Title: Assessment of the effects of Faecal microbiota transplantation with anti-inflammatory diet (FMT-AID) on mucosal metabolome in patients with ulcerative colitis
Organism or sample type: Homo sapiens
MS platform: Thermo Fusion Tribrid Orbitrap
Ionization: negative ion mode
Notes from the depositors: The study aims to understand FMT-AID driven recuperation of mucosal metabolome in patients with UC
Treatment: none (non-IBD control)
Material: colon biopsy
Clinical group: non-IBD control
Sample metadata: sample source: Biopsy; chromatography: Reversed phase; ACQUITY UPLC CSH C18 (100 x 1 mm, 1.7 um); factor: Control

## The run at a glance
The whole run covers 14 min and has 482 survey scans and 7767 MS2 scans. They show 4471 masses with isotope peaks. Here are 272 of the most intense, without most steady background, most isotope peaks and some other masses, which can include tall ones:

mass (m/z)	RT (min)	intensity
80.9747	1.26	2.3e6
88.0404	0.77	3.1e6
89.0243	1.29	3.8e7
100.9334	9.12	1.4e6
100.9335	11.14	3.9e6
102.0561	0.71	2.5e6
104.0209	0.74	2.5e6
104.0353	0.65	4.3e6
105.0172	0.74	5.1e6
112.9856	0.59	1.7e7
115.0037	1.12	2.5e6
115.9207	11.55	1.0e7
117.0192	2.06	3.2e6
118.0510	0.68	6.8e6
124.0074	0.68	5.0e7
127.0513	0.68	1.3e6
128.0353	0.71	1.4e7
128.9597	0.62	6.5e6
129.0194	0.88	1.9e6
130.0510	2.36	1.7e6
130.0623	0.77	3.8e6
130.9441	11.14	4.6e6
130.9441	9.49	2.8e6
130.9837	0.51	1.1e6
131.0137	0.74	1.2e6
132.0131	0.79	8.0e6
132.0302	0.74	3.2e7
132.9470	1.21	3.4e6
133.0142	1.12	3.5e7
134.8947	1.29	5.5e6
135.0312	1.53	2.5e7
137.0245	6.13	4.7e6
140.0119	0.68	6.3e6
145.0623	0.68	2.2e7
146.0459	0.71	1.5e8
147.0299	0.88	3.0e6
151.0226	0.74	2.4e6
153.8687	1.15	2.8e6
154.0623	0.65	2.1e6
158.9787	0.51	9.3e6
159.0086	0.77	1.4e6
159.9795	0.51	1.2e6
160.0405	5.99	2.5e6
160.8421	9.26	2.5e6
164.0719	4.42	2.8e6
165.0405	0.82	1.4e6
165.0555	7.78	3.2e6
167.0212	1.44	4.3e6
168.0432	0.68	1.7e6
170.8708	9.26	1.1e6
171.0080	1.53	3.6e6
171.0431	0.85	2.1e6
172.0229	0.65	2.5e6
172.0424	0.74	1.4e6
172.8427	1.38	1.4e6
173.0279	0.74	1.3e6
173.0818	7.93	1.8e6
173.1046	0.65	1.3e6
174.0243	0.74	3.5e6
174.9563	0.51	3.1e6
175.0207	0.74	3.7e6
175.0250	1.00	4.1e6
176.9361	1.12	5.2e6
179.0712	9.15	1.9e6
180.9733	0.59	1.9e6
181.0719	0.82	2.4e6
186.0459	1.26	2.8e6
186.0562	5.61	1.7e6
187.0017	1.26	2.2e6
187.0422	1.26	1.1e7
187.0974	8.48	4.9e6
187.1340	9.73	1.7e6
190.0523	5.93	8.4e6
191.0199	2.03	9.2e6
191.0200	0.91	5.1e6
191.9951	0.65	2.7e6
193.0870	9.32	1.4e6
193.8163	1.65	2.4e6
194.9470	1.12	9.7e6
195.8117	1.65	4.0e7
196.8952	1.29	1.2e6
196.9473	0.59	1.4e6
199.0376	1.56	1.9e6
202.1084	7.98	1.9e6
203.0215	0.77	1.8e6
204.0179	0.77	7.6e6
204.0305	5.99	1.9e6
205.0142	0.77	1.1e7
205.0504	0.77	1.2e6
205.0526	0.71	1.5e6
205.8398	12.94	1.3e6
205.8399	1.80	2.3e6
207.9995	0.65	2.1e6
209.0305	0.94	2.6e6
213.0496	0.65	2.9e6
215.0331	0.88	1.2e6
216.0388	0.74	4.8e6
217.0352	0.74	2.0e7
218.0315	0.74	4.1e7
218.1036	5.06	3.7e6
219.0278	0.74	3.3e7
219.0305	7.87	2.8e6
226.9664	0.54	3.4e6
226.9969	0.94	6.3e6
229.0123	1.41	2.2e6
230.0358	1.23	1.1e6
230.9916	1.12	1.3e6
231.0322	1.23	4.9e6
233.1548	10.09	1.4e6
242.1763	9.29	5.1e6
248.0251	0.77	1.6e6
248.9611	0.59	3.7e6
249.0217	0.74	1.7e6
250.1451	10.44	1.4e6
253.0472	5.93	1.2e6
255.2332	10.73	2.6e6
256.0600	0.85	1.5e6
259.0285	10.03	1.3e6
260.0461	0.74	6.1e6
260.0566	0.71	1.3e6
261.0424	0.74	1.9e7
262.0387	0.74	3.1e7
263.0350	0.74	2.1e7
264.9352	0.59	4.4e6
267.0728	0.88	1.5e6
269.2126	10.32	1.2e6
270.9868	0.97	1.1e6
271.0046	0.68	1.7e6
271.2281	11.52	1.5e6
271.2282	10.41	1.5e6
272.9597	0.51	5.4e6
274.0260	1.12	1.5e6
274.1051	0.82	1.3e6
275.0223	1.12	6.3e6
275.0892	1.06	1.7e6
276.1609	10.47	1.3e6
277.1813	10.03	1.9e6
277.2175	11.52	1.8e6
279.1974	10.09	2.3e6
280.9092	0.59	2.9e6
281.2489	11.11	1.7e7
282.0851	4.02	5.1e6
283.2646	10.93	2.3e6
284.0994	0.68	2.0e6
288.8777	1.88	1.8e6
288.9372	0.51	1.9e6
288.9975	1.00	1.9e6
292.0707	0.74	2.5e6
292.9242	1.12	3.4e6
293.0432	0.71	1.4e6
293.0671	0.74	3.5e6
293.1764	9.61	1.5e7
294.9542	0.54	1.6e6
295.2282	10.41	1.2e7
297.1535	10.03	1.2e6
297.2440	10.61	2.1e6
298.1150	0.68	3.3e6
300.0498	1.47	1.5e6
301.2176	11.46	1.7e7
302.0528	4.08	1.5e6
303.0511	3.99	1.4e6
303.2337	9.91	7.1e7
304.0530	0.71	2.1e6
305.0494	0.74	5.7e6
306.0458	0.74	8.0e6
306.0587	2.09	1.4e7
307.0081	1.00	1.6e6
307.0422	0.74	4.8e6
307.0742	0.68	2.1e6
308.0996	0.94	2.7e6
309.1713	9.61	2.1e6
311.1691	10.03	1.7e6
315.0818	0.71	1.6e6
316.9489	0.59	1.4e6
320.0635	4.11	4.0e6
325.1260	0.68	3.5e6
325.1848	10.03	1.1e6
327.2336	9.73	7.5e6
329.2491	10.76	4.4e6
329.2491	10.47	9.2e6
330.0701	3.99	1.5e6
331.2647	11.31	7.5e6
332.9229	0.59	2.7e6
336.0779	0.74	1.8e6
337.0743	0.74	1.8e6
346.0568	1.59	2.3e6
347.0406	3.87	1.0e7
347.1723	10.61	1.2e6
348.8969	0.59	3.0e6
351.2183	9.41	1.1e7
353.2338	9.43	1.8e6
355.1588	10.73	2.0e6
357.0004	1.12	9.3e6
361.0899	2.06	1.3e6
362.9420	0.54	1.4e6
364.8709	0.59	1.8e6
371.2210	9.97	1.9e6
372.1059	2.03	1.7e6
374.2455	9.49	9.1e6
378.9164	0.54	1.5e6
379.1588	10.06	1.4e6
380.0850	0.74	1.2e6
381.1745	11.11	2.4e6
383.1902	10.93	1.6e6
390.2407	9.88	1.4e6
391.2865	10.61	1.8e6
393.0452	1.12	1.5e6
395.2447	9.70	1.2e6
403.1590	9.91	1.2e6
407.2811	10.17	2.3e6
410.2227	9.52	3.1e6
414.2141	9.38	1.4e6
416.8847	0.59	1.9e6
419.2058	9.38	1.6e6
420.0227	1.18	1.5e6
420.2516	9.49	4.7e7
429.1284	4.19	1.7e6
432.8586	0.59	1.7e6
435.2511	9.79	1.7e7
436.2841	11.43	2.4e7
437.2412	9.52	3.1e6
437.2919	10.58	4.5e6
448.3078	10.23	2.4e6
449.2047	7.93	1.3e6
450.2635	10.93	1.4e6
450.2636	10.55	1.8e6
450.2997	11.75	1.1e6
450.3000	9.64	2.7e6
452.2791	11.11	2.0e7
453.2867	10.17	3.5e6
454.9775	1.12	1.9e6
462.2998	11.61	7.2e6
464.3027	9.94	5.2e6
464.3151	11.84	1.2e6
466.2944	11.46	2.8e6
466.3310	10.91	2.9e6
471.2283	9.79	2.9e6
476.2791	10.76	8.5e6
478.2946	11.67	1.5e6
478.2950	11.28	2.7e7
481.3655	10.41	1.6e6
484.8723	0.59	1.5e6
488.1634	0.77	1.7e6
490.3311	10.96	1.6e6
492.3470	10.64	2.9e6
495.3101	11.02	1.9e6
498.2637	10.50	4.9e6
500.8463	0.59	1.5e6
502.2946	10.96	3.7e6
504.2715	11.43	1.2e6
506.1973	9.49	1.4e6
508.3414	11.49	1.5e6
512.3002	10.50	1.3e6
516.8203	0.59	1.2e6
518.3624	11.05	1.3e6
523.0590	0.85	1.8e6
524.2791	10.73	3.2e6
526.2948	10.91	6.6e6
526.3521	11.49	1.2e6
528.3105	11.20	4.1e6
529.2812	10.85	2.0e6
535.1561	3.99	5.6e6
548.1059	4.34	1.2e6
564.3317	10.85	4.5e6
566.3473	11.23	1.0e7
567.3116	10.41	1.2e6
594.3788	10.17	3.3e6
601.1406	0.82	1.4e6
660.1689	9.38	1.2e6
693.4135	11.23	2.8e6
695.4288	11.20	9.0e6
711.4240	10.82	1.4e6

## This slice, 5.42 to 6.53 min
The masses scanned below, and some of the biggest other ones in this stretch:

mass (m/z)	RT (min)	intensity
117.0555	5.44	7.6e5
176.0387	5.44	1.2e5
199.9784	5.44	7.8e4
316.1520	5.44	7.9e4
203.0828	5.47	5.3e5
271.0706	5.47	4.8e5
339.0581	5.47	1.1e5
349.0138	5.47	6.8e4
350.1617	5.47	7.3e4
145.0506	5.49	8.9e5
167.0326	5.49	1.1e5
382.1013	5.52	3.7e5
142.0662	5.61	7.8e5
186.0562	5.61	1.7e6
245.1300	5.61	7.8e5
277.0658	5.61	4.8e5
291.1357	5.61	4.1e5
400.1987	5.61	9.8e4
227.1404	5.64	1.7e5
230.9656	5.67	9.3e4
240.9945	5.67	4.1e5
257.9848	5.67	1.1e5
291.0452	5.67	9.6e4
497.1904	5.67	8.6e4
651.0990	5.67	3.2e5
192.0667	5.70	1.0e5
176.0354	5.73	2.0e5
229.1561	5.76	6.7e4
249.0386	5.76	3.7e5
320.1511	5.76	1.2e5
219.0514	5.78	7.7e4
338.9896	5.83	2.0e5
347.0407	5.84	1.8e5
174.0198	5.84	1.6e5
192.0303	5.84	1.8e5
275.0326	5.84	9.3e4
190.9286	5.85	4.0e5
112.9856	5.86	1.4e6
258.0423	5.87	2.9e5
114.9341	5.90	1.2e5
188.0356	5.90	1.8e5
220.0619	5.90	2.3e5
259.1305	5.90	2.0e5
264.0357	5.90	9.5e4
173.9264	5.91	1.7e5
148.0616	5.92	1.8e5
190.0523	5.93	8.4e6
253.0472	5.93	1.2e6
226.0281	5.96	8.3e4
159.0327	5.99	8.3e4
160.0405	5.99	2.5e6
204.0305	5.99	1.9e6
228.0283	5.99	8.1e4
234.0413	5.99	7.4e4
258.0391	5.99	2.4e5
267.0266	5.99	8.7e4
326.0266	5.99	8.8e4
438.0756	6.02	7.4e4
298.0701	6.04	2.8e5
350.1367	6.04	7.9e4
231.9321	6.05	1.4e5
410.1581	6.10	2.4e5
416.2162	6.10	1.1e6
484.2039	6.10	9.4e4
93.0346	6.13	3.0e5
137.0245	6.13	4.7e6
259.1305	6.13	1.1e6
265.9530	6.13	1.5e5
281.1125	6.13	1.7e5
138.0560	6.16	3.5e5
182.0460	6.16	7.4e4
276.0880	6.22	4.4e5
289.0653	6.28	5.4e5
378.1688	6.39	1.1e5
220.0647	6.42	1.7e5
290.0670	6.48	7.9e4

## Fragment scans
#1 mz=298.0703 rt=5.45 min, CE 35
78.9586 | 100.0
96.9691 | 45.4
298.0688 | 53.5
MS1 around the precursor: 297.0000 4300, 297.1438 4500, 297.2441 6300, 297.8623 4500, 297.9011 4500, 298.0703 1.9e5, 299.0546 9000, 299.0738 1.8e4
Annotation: Composition C9H17NO8P-; not identified further. (p = 1.00).
Annotated peaks: 298.0688 = C9H17NO8P- (precursor); 96.9691 = H2O4P-; 78.9586 = O3P-

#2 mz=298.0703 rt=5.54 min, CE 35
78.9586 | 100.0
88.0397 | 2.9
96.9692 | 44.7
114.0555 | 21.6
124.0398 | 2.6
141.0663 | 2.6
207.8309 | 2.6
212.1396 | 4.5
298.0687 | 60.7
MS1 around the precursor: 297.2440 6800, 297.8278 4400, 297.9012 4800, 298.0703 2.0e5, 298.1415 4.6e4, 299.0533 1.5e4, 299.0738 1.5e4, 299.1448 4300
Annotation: Composition C9H17NO8P-; not identified further. (p = 1.00).
Annotated peaks: 298.0687 = C9H17NO8P- (precursor); 114.0555 = C5H8NO2-; 96.9692 = H2O4P-; 78.9586 = O3P-

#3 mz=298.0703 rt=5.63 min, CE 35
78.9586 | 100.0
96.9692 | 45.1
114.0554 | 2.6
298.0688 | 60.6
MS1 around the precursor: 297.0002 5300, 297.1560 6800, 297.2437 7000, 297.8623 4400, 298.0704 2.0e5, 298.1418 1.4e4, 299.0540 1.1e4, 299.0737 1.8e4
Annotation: Composition C9H17NO8P-; not identified further. (p = 1.00). Likely class: Carboxylic acids and derivatives.
Annotated peaks: 298.0688 = C9H17NO8P- (precursor); 96.9692 = H2O4P-; 78.9586 = O3P-

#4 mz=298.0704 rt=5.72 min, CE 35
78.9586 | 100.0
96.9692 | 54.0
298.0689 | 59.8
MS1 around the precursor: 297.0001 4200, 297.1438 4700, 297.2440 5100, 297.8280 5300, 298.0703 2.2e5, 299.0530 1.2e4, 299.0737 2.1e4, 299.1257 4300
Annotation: Composition C9H17NO8P-; not identified further. (p = 1.00).
Annotated peaks: 298.0689 = C9H17NO8P- (precursor); 96.9692 = H2O4P-; 78.9586 = O3P-

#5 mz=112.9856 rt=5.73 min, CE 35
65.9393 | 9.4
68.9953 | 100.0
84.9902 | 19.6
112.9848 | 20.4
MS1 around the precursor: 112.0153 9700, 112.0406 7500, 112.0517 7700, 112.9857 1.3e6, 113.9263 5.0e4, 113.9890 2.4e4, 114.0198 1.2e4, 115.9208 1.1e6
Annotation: Ion C2F3O2-, likely [M-H]- of C2HF3O2; structure open. (p = 0.98).
Annotated peaks: 112.9848 = C2F3O2- (precursor); 84.9902 = CF3O- loss of CO; 68.9953 = CF3- loss of CO2
Ranked candidates for C2HF3O2 [M-H]-: 0.41 Trifluoroacetic acid, O=C(O)C(F)(F)F; 0.20 2,2-difluoro-2-hydroxyacetyl fluoride, O=C(F)C(O)(F)F; 0.39 none of these

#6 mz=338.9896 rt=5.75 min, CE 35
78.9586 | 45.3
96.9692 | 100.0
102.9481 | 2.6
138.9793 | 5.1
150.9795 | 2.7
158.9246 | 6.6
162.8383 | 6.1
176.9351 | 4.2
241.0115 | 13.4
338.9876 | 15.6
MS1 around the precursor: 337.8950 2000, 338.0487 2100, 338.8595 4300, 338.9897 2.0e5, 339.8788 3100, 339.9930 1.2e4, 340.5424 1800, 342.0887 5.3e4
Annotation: Ion C6H13O12P2-, likely [M-H]- of C6H14O12P2; structure open. (p = 0.99).
Annotated peaks: 338.9876 = C6H13O12P2- (precursor); 138.9793 = C2H4O5P-; 96.9692 = H2O4P-; 78.9586 = O3P-

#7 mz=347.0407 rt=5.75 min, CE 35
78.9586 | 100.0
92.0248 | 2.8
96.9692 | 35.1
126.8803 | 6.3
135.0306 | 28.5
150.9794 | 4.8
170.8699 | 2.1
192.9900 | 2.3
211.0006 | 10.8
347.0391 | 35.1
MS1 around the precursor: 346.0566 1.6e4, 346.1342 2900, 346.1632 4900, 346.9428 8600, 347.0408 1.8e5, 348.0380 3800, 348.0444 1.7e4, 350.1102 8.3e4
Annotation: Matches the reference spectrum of Inosine-5'-monophosphate. Formula C10H13N4O8P, ion [M-H]-, structure O=c1[nH]cnc2c1ncn2C1OC(COP(=O)(O)O)C(O)C1O.
Annotated peaks: 347.0391 = C10H12N4O8P- (precursor); 150.9794 = C3H4O5P-; 135.0306 = C5H3N4O- (piece *n1cnc2c(=O)[nH]cnc21); 96.9692 = H2O4P- dihydrogen phosphate; 78.9586 = O3P- metaphosphate

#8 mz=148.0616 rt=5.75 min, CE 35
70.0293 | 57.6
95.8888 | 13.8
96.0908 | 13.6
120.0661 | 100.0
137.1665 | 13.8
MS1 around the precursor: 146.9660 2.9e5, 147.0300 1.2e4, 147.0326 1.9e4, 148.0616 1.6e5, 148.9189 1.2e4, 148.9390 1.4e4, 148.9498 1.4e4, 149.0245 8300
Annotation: Composition C5H10NO4-; not identified further. (p = 0.91).
Annotated peaks: 120.0661 = C4H10NO3- loss of CO; 70.0293 = C3H4NO- loss of C2H6O3

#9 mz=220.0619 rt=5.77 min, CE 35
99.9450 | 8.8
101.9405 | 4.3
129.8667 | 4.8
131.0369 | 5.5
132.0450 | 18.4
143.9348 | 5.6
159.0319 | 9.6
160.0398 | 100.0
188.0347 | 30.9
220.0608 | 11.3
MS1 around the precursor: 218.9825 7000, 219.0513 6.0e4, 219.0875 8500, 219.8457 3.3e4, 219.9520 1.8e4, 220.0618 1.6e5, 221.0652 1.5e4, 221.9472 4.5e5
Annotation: Composition C11H10NO4-; not identified further. (p = 1.00).
Annotated peaks: 220.0608 = C11H10NO4- (precursor); 188.0347 = C10H6NO3- loss of CH4O; 160.0398 = C9H6NO2- loss of C2H4O2; 132.0450 = C8H6NO- loss of C3H4O3

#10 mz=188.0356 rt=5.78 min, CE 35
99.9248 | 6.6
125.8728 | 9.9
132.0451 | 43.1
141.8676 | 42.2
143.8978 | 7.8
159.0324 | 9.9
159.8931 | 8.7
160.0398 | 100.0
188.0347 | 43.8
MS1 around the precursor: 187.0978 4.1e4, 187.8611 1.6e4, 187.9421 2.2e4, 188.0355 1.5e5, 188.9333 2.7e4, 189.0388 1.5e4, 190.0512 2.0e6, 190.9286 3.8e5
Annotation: Ion C10H6NO3-, likely [M-H]- of C10H7NO3; structure open. (p = 0.98).
Annotated peaks: 188.0347 = C10H6NO3- (precursor); 160.0398 = C9H6NO2- loss of CO; 132.0451 = C8H6NO- loss of C2O2
Ranked candidates for C10H7NO3 [M-H]-: 0.07 [1,3]Dioxolo[4,5-g]isoquinolin-5(6H)-one, O=c1[nH]ccc2cc3c(cc12)OCO3; 0.04 5H-[1,3]dioxolo[4,5-g]quinolin-8-one, O=c1cc[nH]c2cc3c(cc12)OCO3; 0.89 none of these

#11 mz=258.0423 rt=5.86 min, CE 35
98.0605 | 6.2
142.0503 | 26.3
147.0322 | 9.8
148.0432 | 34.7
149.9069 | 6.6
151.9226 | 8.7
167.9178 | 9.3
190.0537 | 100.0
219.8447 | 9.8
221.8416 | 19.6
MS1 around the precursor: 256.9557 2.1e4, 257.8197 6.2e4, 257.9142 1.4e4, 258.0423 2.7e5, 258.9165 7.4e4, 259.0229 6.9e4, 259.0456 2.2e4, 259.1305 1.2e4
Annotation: Composition C8H13NNaO5S-; not identified further. This ion alone may not settle the call. (p = 0.91).
Annotated peaks: 190.0537 = C7H12NO3S- loss of CHNaO2; 148.0432 = C5H10NO2S-; 142.0503 = C6H8NO3-; 98.0605 = C5H8NO-

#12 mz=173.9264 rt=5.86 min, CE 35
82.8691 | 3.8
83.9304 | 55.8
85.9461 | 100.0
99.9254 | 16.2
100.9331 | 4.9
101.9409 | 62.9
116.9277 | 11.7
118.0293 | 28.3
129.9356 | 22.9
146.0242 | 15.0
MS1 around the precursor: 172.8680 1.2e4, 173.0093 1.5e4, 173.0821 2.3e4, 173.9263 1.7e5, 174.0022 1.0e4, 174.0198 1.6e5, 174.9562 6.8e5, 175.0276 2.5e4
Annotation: Reads as inorganic or metal-containing ion. (p = 0.80) The spectrum may be mixed.

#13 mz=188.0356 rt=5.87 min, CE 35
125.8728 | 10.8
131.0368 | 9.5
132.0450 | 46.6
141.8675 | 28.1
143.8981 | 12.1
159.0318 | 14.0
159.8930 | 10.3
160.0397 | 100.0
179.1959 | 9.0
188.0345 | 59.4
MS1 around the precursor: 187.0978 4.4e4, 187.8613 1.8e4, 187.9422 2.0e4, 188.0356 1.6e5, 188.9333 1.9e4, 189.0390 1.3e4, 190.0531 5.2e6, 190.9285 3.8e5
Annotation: Ion C10H6NO3-, likely [M-H]- of C10H7NO3; structure open. This scan alone may not settle the call. (p = 0.90).
Annotated peaks: 188.0345 = C10H6NO3- (precursor); 160.0397 = C9H6NO2- loss of CO; 159.0318 = C9H5NO2-•; 132.0450 = C8H6NO- loss of C2O2
Ranked candidates for C10H7NO3 [M-H]-: 0.06 O=C1C=CC(=O)N1c1ccc(O)cc1; 0.04 O=CC(=O)c1c[nH]c2ccc(O)cc12 (in silico); 0.04 Petchine, O=c1ccoc(-c2ccc(O)cn2)c1; 0.86 none of these

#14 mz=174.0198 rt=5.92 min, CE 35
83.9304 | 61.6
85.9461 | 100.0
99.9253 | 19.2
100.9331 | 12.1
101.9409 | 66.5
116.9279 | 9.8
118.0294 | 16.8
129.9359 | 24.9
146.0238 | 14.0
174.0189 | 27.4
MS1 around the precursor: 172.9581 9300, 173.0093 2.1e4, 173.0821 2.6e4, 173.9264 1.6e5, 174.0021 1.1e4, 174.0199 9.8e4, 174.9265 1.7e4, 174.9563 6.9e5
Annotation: Reads as inorganic or metal-containing ion. (p = 0.65) The spectrum may be mixed.

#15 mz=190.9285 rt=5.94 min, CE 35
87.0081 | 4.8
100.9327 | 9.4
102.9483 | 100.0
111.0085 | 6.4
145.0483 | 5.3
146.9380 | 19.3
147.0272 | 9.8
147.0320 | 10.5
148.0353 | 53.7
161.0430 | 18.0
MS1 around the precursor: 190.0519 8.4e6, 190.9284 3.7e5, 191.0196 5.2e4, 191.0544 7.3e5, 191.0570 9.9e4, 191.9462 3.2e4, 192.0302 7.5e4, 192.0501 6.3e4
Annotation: Reads as inorganic or metal-containing ion. This scan alone may not settle the call. (p = 0.78) The spectrum may be mixed.

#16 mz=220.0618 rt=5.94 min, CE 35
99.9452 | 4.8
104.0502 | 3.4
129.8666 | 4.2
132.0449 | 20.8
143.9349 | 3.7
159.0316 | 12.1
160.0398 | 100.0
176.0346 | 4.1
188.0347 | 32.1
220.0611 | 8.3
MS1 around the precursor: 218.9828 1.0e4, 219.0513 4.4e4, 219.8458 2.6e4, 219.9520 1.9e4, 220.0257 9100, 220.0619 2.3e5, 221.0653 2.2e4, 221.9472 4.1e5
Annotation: Composition C11H10NO4-; not identified further. (p = 1.00).
Annotated peaks: 220.0611 = C11H10NO4- (precursor); 188.0347 = C10H6NO3- loss of CH4O; 176.0346 = C9H6NO3- loss of C2H4O; 160.0398 = C9H6NO2- loss of C2H4O2; 159.0316 = C9H5NO2-•; 132.0449 = C8H6NO- loss of C3H4O3

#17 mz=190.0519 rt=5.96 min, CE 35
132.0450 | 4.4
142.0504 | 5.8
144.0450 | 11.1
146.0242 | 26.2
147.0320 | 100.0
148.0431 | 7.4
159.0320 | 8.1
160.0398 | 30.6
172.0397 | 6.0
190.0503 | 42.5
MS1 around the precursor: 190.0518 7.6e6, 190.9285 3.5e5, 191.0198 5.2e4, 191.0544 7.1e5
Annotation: Composition C10H8NO3-; not identified further. (p = 1.00).
Annotated peaks: 190.0503 = C10H8NO3- (precursor); 172.0397 = C10H6NO2- loss of H2O; 160.0398 = C9H6NO2- loss of CH2O; 147.0320 = C8H5NO2-•; 144.0450 = C9H6NO- loss of CH2O2; 132.0450 = C8H6NO- loss of C2H2O2

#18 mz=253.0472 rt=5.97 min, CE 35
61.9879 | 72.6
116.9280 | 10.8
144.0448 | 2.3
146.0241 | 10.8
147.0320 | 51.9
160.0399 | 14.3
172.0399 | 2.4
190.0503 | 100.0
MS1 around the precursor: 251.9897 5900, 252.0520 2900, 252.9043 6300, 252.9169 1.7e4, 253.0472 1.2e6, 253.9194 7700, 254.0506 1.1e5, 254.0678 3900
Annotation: Elutes with scan 17, and together they fit one molecule, C10H9NO3, as [M-H]- there and [M+NO3]- here. So this ion is probably C10H9N2O6-.
Annotated peaks: 160.0399 = C9H6NO2- loss of CH3NO4; 147.0320 = C8H5NO2-•

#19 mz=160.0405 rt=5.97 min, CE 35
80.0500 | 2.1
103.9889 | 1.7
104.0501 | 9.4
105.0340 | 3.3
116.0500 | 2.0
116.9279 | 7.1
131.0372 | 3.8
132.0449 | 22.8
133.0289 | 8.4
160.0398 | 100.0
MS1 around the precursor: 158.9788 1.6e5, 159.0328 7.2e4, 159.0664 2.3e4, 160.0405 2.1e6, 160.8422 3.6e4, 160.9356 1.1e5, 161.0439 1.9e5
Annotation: Comes out with scan 9, and the two masses fit one molecule, C9H7NO2, as [M+CH3COO]- there and [M-H]- here. That would make the ion C9H6NO2-.
Annotated peaks: 160.0398 = C9H6NO2- (precursor); 133.0289 = C8H5O2- loss of HCN; 132.0449 = C8H6NO- loss of CO; 131.0372 = C8H5NO-•; 116.0500 = C8H6N- loss of CO2; 105.0340 = C7H5O- loss of C2HNO; 104.0501 = C7H6N- loss of C2O2

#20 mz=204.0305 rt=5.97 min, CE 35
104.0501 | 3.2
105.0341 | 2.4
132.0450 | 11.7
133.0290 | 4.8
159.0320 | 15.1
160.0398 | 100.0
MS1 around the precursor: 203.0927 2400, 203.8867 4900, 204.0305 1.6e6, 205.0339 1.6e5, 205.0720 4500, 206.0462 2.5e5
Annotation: Ion C10H6NO4-, likely [M-H]- of C10H7NO4; structure open. (p = 0.99).
Annotated peaks: 160.0398 = C9H6NO2- loss of CO2; 159.0320 = C9H5NO2-•; 133.0290 = C8H5O2- loss of C2HNO2; 132.0450 = C8H6NO- loss of C2O3

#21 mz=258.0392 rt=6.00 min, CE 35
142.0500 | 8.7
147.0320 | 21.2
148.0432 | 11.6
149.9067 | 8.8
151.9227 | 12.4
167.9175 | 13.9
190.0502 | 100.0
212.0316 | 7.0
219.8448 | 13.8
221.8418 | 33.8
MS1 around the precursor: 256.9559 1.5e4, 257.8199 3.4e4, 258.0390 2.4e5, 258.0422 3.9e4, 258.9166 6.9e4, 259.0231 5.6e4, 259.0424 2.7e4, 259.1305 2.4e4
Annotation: Comes out with scan 17, and the two masses fit one molecule, C10H9NO3, as [M-H]- there and [M-H+HCOONa]- here. So this ion is probably C11H9NNaO5-.
Annotated peaks: 212.0316 = C10H7NNaO3- loss of CH2O2; 190.0502 = C10H8NO3- loss of CHNaO2; 147.0320 = C8H5NO2-•

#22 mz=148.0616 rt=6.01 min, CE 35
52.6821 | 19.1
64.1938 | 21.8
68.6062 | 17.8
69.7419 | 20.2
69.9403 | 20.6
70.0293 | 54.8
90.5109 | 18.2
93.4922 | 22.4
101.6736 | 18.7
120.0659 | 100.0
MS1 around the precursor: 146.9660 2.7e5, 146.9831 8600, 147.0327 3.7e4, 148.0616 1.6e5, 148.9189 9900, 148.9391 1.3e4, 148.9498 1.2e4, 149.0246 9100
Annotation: Ion formula probably C5H10NO4-. Some main peaks are unassigned, so the spectrum may be mixed.

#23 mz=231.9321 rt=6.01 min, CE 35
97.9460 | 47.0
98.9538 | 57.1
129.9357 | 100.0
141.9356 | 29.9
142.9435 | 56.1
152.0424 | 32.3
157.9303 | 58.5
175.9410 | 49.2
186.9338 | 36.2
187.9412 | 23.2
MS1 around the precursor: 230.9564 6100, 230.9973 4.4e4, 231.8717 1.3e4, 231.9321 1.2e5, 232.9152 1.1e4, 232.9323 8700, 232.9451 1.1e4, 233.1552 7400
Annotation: Reads as inorganic or metal-containing ion. (p = 0.80)

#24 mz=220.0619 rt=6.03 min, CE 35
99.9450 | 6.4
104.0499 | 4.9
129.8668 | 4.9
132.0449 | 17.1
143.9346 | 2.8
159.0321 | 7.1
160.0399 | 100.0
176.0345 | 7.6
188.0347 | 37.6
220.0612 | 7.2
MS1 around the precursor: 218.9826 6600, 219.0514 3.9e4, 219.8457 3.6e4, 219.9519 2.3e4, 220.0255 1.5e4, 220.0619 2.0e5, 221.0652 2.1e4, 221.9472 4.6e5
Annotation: Composition C11H10NO4-; not identified further. (p = 1.00).
Annotated peaks: 220.0612 = C11H10NO4- (precursor); 188.0347 = C10H6NO3- loss of CH4O; 176.0345 = C9H6NO3- loss of C2H4O; 160.0399 = C9H6NO2- loss of C2H4O2; 132.0449 = C8H6NO- loss of C3H4O3; 104.0499 = C7H6N-

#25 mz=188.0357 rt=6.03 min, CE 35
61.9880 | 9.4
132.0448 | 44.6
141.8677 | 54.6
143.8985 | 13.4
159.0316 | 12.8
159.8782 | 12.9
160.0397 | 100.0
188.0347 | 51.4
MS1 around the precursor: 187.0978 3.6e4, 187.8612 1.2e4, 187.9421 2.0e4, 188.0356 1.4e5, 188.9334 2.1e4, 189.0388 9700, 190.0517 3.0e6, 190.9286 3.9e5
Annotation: Ion C10H6NO3-, likely [M-H]- of C10H7NO3; structure open. (p = 0.97).
Annotated peaks: 188.0347 = C10H6NO3- (precursor); 160.0397 = C9H6NO2- loss of CO; 159.0316 = C9H5NO2-•; 132.0448 = C8H6NO- loss of C2O2
Ranked candidates for C10H7NO3 [M-H]-: 0.07 O=C1C=CC(=O)N1c1ccc(O)cc1; 0.05 O=CC(=O)c1c[nH]c2ccc(O)cc12 (in silico); 0.04 Petchine, O=c1ccoc(-c2ccc(O)cn2)c1; 0.84 none of these

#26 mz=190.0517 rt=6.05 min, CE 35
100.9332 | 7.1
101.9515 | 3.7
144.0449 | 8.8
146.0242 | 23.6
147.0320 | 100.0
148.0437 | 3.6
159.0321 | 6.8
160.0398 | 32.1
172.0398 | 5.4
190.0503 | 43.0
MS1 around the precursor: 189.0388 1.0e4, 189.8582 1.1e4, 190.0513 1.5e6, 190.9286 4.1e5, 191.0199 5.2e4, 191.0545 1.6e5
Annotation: Composition C10H8NO3-; not identified further. (p = 1.00).
Annotated peaks: 190.0503 = C10H8NO3- (precursor); 172.0398 = C10H6NO2- loss of H2O; 160.0398 = C9H6NO2- loss of CH2O; 147.0320 = C8H5NO2-•; 144.0449 = C9H6NO- loss of CH2O2

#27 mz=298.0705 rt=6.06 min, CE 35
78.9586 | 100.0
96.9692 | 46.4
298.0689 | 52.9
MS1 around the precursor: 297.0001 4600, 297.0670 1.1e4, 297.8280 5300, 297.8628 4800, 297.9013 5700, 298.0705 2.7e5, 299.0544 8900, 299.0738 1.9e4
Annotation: Ion C9H17NO8P-, likely [M-H]- of C9H18NO8P; structure open. (p = 0.94).
Annotated peaks: 298.0689 = C9H17NO8P- (precursor); 96.9692 = H2O4P-; 78.9586 = O3P-
Ranked candidates for C9H18NO8P [M-H]-: 0.41 Phosphopantothenic acid, CC(C)(COP(=O)(O)O)C(O)C(=O)NCCC(=O)O; 0.05 CC(=O)NC1C(O)CC(COP(=O)(O)O)C(O)C1O; 0.54 none of these

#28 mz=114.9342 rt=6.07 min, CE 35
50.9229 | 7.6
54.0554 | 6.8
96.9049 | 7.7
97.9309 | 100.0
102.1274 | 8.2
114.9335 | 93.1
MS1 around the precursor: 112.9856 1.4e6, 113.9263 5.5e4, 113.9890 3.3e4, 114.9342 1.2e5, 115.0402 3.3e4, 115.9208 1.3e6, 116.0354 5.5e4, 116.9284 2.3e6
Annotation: Reads as inorganic or metal-containing ion. (p = 0.65)

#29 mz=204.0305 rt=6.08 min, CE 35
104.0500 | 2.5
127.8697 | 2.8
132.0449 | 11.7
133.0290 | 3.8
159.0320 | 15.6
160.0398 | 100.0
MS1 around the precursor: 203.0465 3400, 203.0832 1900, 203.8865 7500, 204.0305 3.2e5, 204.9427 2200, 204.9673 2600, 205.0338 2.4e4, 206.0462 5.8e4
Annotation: Ion C10H6NO4-, likely [M-H]- of C10H7NO4; structure open. (p = 0.99).
Annotated peaks: 160.0398 = C9H6NO2- loss of CO2; 159.0320 = C9H5NO2-•; 132.0449 = C8H6NO- loss of C2O3

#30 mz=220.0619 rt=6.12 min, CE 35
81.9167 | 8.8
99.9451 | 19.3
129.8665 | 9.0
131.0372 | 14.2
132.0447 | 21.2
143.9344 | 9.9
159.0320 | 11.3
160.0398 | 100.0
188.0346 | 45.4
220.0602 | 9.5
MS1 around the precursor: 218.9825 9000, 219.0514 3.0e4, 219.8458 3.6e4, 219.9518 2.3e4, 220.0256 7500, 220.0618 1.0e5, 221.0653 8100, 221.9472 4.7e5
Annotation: Composition C11H10NO4-; not identified further. (p = 1.00).
Annotated peaks: 220.0602 = C11H10NO4- (precursor); 188.0346 = C10H6NO3- loss of CH4O; 160.0398 = C9H6NO2- loss of C2H4O2; 159.0320 = C9H5NO2-•; 132.0447 = C8H6NO- loss of C3H4O3; 131.0372 = C8H5NO-•

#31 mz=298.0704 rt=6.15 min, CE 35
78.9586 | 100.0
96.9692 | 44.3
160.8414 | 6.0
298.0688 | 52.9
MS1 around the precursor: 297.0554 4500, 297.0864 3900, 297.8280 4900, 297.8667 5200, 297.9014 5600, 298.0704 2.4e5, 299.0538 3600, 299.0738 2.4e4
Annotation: Composition C9H17NO8P-; not identified further. (p = 1.00).
Annotated peaks: 298.0688 = C9H17NO8P- (precursor); 96.9692 = H2O4P-; 78.9586 = O3P-

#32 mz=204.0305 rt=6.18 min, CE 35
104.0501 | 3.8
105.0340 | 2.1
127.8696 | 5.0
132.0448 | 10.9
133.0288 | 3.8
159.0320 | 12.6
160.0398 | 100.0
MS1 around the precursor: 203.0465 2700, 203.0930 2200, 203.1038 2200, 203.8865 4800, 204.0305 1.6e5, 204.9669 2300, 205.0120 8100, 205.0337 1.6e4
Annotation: Ion C10H6NO4-, likely [M-H]- of C10H7NO4; structure open. (p = 0.99).
Annotated peaks: 160.0398 = C9H6NO2- loss of CO2; 159.0320 = C9H5NO2-•; 132.0448 = C8H6NO- loss of C2O3

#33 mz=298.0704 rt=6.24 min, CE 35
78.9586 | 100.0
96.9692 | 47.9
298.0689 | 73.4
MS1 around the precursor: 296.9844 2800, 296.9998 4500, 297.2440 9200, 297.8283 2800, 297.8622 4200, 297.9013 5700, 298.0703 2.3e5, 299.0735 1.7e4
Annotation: Composition C9H17NO8P-; not identified further. (p = 1.00). Likely class: Carboxylic acids and derivatives.
Annotated peaks: 298.0689 = C9H17NO8P- (precursor); 96.9692 = H2O4P-; 78.9586 = O3P-

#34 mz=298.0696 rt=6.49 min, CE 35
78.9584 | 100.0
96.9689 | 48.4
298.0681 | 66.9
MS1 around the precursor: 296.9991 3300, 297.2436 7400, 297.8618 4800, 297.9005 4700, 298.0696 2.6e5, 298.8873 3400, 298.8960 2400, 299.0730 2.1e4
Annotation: [M-H]- of C9H18NO8P, probably O=C(O)C1CCCN1CC(O)C(O)COP(=O)(O)O. (p = 0.75).
Annotated peaks: 298.0681 = C9H17NO8P- (precursor); 96.9689 = H2O4P- dihydrogen phosphate; 78.9584 = O3P- metaphosphate
Ranked candidates for C9H18NO8P [M-H]-: 0.75 O=C(O)C1CCCN1CC(O)C(O)COP(=O)(O)O; 0.25 none of these

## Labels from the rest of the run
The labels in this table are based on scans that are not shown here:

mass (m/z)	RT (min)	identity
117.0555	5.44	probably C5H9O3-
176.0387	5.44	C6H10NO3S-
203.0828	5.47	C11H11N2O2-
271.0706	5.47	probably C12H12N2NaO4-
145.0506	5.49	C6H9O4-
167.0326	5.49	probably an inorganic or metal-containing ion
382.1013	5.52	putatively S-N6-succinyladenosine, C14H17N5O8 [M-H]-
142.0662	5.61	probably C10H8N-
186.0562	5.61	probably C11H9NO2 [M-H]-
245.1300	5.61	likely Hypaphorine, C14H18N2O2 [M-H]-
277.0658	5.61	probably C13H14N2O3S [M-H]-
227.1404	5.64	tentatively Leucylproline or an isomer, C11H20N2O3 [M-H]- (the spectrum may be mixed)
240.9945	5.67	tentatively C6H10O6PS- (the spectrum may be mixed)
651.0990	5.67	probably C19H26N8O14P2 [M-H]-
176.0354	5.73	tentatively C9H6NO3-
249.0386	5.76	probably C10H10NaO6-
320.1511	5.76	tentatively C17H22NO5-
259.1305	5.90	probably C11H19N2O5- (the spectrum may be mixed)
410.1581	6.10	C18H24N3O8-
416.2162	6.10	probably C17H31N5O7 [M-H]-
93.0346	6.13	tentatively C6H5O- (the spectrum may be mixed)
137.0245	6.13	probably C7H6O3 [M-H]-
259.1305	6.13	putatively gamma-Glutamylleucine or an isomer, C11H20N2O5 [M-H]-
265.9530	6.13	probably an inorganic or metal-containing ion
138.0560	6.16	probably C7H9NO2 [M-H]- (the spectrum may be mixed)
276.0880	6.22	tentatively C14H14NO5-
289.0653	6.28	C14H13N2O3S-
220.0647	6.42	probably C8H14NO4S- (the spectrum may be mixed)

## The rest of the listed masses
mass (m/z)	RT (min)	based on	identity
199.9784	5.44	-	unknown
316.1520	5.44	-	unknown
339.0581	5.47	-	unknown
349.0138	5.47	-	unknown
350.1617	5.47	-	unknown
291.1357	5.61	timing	probably [M+HCOO]- of the molecule that gives 245.1300 (likely Hypaphorine)
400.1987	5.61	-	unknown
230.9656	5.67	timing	probably [M+Cl]- of the molecule that gives 240.9945 (tentatively C5H9O4PS)
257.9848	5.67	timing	probably [M+NO3]- of the molecule that gives 240.9945 (tentatively C5H9O4PS)
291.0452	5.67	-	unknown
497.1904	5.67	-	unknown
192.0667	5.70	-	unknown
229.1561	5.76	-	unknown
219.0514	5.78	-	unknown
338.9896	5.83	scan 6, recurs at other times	probably C6H14O12P2 [M-H]- (perhaps background, or a peak's tail)
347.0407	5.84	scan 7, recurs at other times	putatively Inosine-5'-monophosphate, C10H13N4O8P [M-H]- (perhaps background, or a peak's tail)
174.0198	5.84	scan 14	probably an inorganic or metal-containing ion
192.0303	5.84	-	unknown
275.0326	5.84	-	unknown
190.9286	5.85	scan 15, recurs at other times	probably an inorganic or metal-containing ion (perhaps background, or a peak's tail)
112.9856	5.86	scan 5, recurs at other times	probably C2HF3O2 [M-H]- (perhaps background, or a peak's tail)
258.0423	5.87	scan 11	probably C8H13NNaO5S-
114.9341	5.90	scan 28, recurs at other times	probably an inorganic or metal-containing ion (perhaps background, or a peak's tail)
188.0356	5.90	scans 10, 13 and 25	probably C10H7NO3 [M-H]-
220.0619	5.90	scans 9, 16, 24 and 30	C11H10NO4-, which with 228.0283 fits [M+CH3COO]- of C9H7NO2
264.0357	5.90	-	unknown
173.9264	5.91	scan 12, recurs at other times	probably an inorganic or metal-containing ion (perhaps background, or a peak's tail)
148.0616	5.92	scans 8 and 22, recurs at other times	C5H10NO4- (perhaps background, or a peak's tail)
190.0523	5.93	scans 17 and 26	C10H8NO3-, which with 226.0281, 253.0472 and 258.0391 fits [M-H]- of C10H9NO3
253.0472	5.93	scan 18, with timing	probably [M+NO3]- of the molecule that gives 190.0523 (C10H9NO3)
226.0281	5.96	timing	probably [M+Cl]- of the molecule that gives 190.0523 (C10H9NO3)
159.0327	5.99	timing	probably an in-source fragment of the molecule that gives 204.0305 (C10H7NO4)
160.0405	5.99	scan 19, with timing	C9H6NO2-, probably an in-source fragment of the molecule that gives 204.0305 (C10H7NO4)
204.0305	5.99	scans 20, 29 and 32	probably C10H7NO4 [M-H]-
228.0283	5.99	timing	probably [M-H+HCOONa]- of the molecule that gives 220.0619 (C9H7NO2)
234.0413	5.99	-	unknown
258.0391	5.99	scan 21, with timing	probably [M-H+HCOONa]- of the molecule that gives 190.0523 (C10H9NO3)
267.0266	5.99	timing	probably [M+NO3]- of the molecule that gives 204.0305 (C10H7NO4)
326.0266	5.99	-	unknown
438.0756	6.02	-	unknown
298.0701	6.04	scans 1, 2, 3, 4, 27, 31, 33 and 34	likely O=C(O)C1CCCN1CC(O)C(O)COP(=O)(O)O, C9H18NO8P [M-H]-
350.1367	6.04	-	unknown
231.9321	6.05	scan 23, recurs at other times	probably an inorganic or metal-containing ion (perhaps background, or a peak's tail)
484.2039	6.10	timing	probably [M-H+HCOONa]- of the molecule that gives 416.2162 (C17H31N5O7)
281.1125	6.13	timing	probably [M+Na-2H]- of the molecule that gives 259.1305 (putatively gamma-Glutamylleucine or an isomer)
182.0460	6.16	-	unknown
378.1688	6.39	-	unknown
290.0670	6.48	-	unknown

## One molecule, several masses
- At 5.61 min, 2 masses probably come from one molecule, likely Hypaphorine (C14H18N2O2): 245.1300 [M-H]- and 291.1357 [M+HCOO]-.
- At 5.67 min, 3 masses probably come from one molecule, C5H9O4PS: 240.9945 [M+HCOO]-, 230.9656 [M+Cl]- and 257.9848 [M+NO3]-.
- At 5.90 min, 2 masses probably come from one molecule, C9H7NO2: 220.0619 [M+CH3COO]- and 228.0283 [M-H+HCOONa]-.
- At 5.93 min, 4 masses probably come from one molecule, C10H9NO3: 190.0523 [M-H]-, 226.0281 [M+Cl]-, 253.0472 [M+NO3]- and 258.0391 [M-H+HCOONa]-.
- At 5.99 min, 4 masses probably come from one molecule, C10H7NO4: 204.0305 [M-H]-, 267.0266 [M+NO3]-, 159.0327 fragment and 160.0405 fragment.
- At 6.10 min, 2 masses probably come from one molecule, C17H31N5O7: 416.2162 [M-H]- and 484.2039 [M-H+HCOONa]-.
- At 6.13 min, 2 masses probably come from one molecule, putatively gamma-Glutamylleucine or an isomer (C11H20N2O5): 259.1305 [M-H]- and 281.1125 [M+Na-2H]-.